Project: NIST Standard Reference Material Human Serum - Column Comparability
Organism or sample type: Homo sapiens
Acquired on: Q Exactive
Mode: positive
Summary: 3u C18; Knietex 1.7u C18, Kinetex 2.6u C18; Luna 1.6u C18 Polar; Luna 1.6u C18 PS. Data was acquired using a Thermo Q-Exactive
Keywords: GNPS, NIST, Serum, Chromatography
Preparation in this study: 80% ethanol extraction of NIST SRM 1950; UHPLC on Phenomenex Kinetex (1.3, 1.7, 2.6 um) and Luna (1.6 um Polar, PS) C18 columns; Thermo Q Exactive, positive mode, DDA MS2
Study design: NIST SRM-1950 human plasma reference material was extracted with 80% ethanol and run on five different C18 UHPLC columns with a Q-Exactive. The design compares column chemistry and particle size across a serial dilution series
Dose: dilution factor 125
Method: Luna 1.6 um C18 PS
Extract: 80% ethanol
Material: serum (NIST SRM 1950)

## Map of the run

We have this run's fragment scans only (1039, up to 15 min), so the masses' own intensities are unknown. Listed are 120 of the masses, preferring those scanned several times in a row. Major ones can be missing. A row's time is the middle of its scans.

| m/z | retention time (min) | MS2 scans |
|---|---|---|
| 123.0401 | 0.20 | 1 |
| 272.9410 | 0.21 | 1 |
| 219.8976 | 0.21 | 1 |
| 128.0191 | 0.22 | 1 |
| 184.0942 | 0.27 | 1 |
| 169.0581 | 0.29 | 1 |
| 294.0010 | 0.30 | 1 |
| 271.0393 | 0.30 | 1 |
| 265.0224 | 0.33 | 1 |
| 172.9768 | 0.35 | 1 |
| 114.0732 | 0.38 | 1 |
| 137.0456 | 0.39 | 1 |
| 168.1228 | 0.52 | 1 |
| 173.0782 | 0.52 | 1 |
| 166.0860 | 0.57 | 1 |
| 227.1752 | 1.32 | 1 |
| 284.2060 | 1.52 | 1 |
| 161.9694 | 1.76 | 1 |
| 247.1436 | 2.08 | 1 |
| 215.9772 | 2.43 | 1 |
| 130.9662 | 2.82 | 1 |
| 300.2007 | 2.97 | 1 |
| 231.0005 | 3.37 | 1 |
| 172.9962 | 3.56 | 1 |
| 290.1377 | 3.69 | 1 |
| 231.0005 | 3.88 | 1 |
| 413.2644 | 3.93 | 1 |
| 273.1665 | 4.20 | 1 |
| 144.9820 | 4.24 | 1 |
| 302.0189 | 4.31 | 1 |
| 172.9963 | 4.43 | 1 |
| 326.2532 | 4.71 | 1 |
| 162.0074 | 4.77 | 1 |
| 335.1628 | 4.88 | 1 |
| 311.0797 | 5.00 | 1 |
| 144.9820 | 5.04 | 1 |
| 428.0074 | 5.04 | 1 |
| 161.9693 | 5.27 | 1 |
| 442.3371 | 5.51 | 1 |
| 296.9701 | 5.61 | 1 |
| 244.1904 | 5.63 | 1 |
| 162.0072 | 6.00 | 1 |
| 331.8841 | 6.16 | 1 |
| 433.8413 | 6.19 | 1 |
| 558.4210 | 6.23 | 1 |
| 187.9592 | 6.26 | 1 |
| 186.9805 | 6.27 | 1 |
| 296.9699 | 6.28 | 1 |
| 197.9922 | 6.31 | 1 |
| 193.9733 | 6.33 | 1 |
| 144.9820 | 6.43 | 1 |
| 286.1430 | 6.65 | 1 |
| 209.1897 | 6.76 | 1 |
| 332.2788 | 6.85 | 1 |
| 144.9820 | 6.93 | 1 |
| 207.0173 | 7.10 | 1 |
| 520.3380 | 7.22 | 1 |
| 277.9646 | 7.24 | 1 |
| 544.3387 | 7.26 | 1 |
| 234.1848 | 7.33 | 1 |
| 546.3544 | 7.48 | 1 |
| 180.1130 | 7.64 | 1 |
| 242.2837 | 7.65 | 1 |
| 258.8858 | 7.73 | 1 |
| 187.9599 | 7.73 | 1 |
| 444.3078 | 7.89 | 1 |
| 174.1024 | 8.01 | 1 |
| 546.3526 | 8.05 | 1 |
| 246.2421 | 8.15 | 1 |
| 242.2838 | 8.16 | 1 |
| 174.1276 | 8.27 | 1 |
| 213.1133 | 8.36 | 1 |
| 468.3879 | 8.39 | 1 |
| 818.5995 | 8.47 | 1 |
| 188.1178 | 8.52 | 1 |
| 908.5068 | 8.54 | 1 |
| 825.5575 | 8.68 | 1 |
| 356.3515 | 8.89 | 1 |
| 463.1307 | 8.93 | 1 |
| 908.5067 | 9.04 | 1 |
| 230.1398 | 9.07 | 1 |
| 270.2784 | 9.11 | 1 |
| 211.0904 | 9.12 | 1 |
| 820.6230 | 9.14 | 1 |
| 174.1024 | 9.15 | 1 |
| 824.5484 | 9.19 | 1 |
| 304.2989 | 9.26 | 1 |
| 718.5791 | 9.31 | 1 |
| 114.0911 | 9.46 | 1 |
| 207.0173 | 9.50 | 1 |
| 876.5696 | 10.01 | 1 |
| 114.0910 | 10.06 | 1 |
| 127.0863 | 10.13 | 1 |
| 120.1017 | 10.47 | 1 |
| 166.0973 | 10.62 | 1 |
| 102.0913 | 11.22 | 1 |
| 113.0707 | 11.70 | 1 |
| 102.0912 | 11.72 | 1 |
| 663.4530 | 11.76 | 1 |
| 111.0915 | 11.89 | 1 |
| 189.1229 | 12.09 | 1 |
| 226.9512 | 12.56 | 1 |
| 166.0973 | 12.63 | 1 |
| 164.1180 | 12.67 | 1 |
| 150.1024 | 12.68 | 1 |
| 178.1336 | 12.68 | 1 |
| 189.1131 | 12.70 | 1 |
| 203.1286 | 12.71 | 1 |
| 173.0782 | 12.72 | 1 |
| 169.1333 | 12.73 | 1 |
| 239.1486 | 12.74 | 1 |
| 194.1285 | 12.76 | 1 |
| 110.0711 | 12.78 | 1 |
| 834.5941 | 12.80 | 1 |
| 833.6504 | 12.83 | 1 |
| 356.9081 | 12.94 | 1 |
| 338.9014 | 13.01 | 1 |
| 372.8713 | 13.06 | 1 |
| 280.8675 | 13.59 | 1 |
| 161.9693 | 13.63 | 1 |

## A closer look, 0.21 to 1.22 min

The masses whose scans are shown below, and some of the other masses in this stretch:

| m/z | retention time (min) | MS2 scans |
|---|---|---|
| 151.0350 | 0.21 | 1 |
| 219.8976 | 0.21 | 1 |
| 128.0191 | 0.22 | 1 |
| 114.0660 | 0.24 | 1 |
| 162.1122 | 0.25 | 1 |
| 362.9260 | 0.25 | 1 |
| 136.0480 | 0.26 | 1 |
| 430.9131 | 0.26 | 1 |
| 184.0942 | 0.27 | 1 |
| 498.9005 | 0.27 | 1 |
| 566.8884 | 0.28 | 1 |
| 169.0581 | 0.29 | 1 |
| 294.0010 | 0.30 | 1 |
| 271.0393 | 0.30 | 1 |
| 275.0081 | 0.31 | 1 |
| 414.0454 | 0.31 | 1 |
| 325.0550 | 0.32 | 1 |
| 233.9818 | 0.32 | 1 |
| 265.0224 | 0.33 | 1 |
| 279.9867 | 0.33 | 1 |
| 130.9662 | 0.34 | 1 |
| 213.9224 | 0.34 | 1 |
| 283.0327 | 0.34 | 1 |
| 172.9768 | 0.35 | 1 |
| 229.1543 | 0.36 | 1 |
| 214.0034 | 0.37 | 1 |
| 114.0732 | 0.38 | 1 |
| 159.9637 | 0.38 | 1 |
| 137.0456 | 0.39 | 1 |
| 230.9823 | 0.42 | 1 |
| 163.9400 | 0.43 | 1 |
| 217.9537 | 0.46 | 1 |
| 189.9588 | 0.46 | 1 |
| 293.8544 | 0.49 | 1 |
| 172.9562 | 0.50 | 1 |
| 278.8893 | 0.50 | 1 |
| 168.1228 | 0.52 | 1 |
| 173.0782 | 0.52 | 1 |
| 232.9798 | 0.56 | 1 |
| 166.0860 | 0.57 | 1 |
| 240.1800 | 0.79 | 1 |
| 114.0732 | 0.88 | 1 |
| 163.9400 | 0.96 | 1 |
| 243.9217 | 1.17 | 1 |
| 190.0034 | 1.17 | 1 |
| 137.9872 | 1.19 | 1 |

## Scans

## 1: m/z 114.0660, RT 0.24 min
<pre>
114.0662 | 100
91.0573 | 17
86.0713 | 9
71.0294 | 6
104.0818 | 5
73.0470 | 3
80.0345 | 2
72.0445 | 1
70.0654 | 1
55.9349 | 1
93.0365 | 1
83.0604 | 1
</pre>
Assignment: The ion is C4H8N3O+.

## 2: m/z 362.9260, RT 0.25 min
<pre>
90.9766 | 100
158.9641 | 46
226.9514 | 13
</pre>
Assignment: Likely salt cluster ion.

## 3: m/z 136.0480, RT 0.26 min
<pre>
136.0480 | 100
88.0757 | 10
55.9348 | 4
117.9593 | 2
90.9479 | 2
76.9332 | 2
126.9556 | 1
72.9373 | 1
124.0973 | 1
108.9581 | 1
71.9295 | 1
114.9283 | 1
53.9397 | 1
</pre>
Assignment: The ion is C4H7N3NaO+. Another ion of the same compound would help confirm this.

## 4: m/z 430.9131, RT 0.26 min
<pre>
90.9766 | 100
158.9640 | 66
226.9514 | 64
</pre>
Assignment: Likely salt cluster ion.

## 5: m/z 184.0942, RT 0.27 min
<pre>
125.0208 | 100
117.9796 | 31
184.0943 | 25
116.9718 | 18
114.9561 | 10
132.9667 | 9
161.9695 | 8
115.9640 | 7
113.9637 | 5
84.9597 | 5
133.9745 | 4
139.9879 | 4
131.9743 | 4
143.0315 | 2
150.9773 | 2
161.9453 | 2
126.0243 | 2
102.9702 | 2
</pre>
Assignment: [M+Na]+ of C7H15NO3; best candidate, uncertain: Carnitine, C[N+](C)(C)CC(O)CC(=O)O.
Fragment ions: 125.0208 C4H6NaO3+ | 184.0943 C7H15NNaO3+ (precursor)
Chance of each structure for C7H16NO3 [M+Na]+: 54% Carnitine, C[N+](C)(C)CC(O)CC(=O)O | 46% none of these

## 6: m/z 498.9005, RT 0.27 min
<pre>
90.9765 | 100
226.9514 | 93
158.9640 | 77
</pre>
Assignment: Likely salt cluster ion.

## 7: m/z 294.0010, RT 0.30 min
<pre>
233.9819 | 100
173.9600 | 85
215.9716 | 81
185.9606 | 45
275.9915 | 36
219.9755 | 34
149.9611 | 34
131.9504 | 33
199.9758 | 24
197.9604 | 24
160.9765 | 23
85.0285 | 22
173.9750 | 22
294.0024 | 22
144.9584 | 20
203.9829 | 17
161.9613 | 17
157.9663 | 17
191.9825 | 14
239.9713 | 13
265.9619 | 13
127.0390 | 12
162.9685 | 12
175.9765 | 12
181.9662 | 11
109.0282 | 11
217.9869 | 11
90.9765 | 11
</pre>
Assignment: Likely inorganic or metal-containing ion.

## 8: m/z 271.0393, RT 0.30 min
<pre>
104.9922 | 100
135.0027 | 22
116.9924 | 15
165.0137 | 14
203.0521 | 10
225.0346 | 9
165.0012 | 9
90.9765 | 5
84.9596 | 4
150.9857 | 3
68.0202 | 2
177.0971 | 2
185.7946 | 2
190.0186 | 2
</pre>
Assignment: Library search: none. Candidate ion formulas, none certain: C8H16O6PS+ 0.11.

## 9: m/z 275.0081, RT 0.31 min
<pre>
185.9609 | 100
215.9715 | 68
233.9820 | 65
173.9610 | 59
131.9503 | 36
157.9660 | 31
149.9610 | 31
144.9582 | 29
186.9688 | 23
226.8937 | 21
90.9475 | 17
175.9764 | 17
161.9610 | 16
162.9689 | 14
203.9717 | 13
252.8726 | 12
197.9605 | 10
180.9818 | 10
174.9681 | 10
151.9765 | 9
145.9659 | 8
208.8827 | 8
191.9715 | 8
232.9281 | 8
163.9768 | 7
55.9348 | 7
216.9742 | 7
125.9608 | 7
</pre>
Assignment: Likely inorganic or metal-containing ion.

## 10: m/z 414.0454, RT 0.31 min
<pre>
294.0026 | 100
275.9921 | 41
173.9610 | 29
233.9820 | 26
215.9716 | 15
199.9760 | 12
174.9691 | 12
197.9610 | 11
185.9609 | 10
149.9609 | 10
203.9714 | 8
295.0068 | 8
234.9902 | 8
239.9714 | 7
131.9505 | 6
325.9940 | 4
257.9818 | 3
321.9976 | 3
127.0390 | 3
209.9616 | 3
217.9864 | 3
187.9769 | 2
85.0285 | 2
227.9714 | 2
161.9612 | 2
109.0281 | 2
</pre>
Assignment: Likely inorganic or metal-containing ion.

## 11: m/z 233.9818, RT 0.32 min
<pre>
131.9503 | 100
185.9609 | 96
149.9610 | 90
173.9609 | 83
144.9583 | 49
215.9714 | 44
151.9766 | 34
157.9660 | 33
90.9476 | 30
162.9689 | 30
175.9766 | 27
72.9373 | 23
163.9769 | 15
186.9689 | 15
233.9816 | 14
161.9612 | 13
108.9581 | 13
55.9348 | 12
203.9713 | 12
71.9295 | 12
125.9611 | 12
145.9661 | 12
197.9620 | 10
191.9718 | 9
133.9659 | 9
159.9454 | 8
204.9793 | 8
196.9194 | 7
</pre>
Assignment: Likely inorganic or metal-containing ion.

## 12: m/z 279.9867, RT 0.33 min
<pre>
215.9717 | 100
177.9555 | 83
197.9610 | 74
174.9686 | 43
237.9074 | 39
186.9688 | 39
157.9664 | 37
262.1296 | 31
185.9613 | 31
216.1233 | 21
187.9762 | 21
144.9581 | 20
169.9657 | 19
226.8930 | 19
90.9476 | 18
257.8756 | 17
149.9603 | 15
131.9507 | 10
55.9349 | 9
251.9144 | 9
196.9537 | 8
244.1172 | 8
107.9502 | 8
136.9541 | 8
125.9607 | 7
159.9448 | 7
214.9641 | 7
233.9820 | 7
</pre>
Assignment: Likely inorganic or metal-containing ion.

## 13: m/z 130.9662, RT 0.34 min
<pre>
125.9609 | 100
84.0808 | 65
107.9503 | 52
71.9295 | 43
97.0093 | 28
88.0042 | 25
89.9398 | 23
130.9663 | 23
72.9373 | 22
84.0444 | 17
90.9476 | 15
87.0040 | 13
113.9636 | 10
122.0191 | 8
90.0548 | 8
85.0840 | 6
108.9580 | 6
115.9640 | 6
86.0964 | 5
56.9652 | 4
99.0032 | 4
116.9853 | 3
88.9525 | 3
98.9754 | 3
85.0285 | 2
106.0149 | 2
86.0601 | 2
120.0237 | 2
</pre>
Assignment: Likely inorganic or metal-containing ion.

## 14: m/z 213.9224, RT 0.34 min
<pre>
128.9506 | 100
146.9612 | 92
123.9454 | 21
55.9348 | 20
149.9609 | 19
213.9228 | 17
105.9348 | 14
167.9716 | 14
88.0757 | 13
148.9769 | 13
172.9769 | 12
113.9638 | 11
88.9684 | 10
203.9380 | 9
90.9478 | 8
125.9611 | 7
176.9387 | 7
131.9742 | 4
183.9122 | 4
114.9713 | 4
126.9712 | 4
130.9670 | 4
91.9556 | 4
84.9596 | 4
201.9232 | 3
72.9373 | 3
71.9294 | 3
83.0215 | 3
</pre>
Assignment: Likely inorganic or metal-containing ion.

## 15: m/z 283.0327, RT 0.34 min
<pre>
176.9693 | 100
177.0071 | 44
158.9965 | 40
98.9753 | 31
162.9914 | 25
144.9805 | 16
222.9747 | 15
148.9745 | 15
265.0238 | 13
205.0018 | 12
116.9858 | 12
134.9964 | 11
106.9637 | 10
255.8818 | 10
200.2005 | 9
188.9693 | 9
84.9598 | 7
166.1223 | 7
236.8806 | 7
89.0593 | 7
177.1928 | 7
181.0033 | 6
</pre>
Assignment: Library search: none. No confident formula.

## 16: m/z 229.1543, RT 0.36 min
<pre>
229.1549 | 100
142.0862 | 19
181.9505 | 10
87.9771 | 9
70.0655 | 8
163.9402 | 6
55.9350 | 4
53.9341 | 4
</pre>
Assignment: Best ion formula, uncertain: C11H21N2O3+.

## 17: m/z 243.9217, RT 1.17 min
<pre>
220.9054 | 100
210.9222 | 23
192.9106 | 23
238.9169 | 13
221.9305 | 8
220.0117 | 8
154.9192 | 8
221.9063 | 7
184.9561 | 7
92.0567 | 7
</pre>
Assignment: Likely inorganic or metal-containing ion.

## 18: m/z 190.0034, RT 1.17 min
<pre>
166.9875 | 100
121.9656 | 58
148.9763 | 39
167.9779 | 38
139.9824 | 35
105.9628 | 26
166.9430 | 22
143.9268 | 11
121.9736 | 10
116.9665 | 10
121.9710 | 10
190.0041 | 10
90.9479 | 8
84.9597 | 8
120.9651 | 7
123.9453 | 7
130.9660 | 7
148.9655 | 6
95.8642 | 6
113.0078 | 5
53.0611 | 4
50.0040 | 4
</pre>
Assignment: Likely inorganic or metal-containing ion.

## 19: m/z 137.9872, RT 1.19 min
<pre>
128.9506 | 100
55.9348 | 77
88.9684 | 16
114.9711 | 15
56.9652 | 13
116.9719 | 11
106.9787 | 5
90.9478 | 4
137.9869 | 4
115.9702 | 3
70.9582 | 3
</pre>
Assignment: Likely inorganic or metal-containing ion.

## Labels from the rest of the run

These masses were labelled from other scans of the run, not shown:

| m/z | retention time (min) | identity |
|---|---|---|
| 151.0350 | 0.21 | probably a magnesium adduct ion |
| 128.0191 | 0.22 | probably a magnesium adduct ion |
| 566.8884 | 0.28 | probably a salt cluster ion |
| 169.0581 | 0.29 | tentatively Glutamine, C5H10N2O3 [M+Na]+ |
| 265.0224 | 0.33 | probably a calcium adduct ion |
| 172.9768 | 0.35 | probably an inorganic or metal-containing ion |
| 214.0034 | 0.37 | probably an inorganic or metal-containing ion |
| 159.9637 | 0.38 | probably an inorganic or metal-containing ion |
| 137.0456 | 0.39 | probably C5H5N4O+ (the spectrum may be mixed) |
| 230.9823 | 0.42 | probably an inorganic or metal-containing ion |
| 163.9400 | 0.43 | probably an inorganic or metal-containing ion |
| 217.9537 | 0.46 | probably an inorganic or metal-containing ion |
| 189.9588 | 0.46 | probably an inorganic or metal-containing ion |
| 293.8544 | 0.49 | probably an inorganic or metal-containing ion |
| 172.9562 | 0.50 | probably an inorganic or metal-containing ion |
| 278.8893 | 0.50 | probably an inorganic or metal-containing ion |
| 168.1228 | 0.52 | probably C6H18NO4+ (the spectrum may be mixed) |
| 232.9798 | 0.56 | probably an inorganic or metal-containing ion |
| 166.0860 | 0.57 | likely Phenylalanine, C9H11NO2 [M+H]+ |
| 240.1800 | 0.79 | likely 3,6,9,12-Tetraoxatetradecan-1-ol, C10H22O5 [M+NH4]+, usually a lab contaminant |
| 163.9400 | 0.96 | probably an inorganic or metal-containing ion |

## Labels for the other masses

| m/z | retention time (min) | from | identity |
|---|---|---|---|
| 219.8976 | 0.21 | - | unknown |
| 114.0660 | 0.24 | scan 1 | probably C4H8N3O+ |
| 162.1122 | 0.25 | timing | probably [M+H]+ of the molecule that gives 184.0942 (tentatively Carnitine) |
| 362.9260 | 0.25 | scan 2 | probably a salt cluster ion |
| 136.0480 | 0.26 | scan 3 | probably C4H7N3NaO+ |
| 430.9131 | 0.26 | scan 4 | probably a salt cluster ion |
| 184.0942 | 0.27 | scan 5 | tentatively Carnitine, C7H15NO3 [M+Na]+ |
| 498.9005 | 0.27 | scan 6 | probably a salt cluster ion |
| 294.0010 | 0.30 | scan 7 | probably an inorganic or metal-containing ion |
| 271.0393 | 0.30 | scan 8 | unknown |
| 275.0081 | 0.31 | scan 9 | probably an inorganic or metal-containing ion |
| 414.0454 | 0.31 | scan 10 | probably an inorganic or metal-containing ion |
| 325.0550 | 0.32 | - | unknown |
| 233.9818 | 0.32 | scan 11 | probably an inorganic or metal-containing ion |
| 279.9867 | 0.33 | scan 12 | probably an inorganic or metal-containing ion |
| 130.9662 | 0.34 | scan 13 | probably an inorganic or metal-containing ion |
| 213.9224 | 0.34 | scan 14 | probably an inorganic or metal-containing ion |
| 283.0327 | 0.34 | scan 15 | unknown |
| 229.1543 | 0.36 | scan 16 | tentatively C11H21N2O3+ |
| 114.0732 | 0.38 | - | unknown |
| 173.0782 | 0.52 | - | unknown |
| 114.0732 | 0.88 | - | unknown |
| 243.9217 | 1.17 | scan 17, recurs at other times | probably an inorganic or metal-containing ion (perhaps background, or a peak's tail) |
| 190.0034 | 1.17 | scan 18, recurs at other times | probably an inorganic or metal-containing ion (perhaps background, or a peak's tail) |
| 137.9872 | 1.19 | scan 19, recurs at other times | probably an inorganic or metal-containing ion (perhaps background, or a peak's tail) |

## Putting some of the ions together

- At 0.27 min, 2 masses probably come from one molecule, tentatively Carnitine (C7H15NO3): 184.0942 [M+Na]+ and 162.1122 [M+H]+.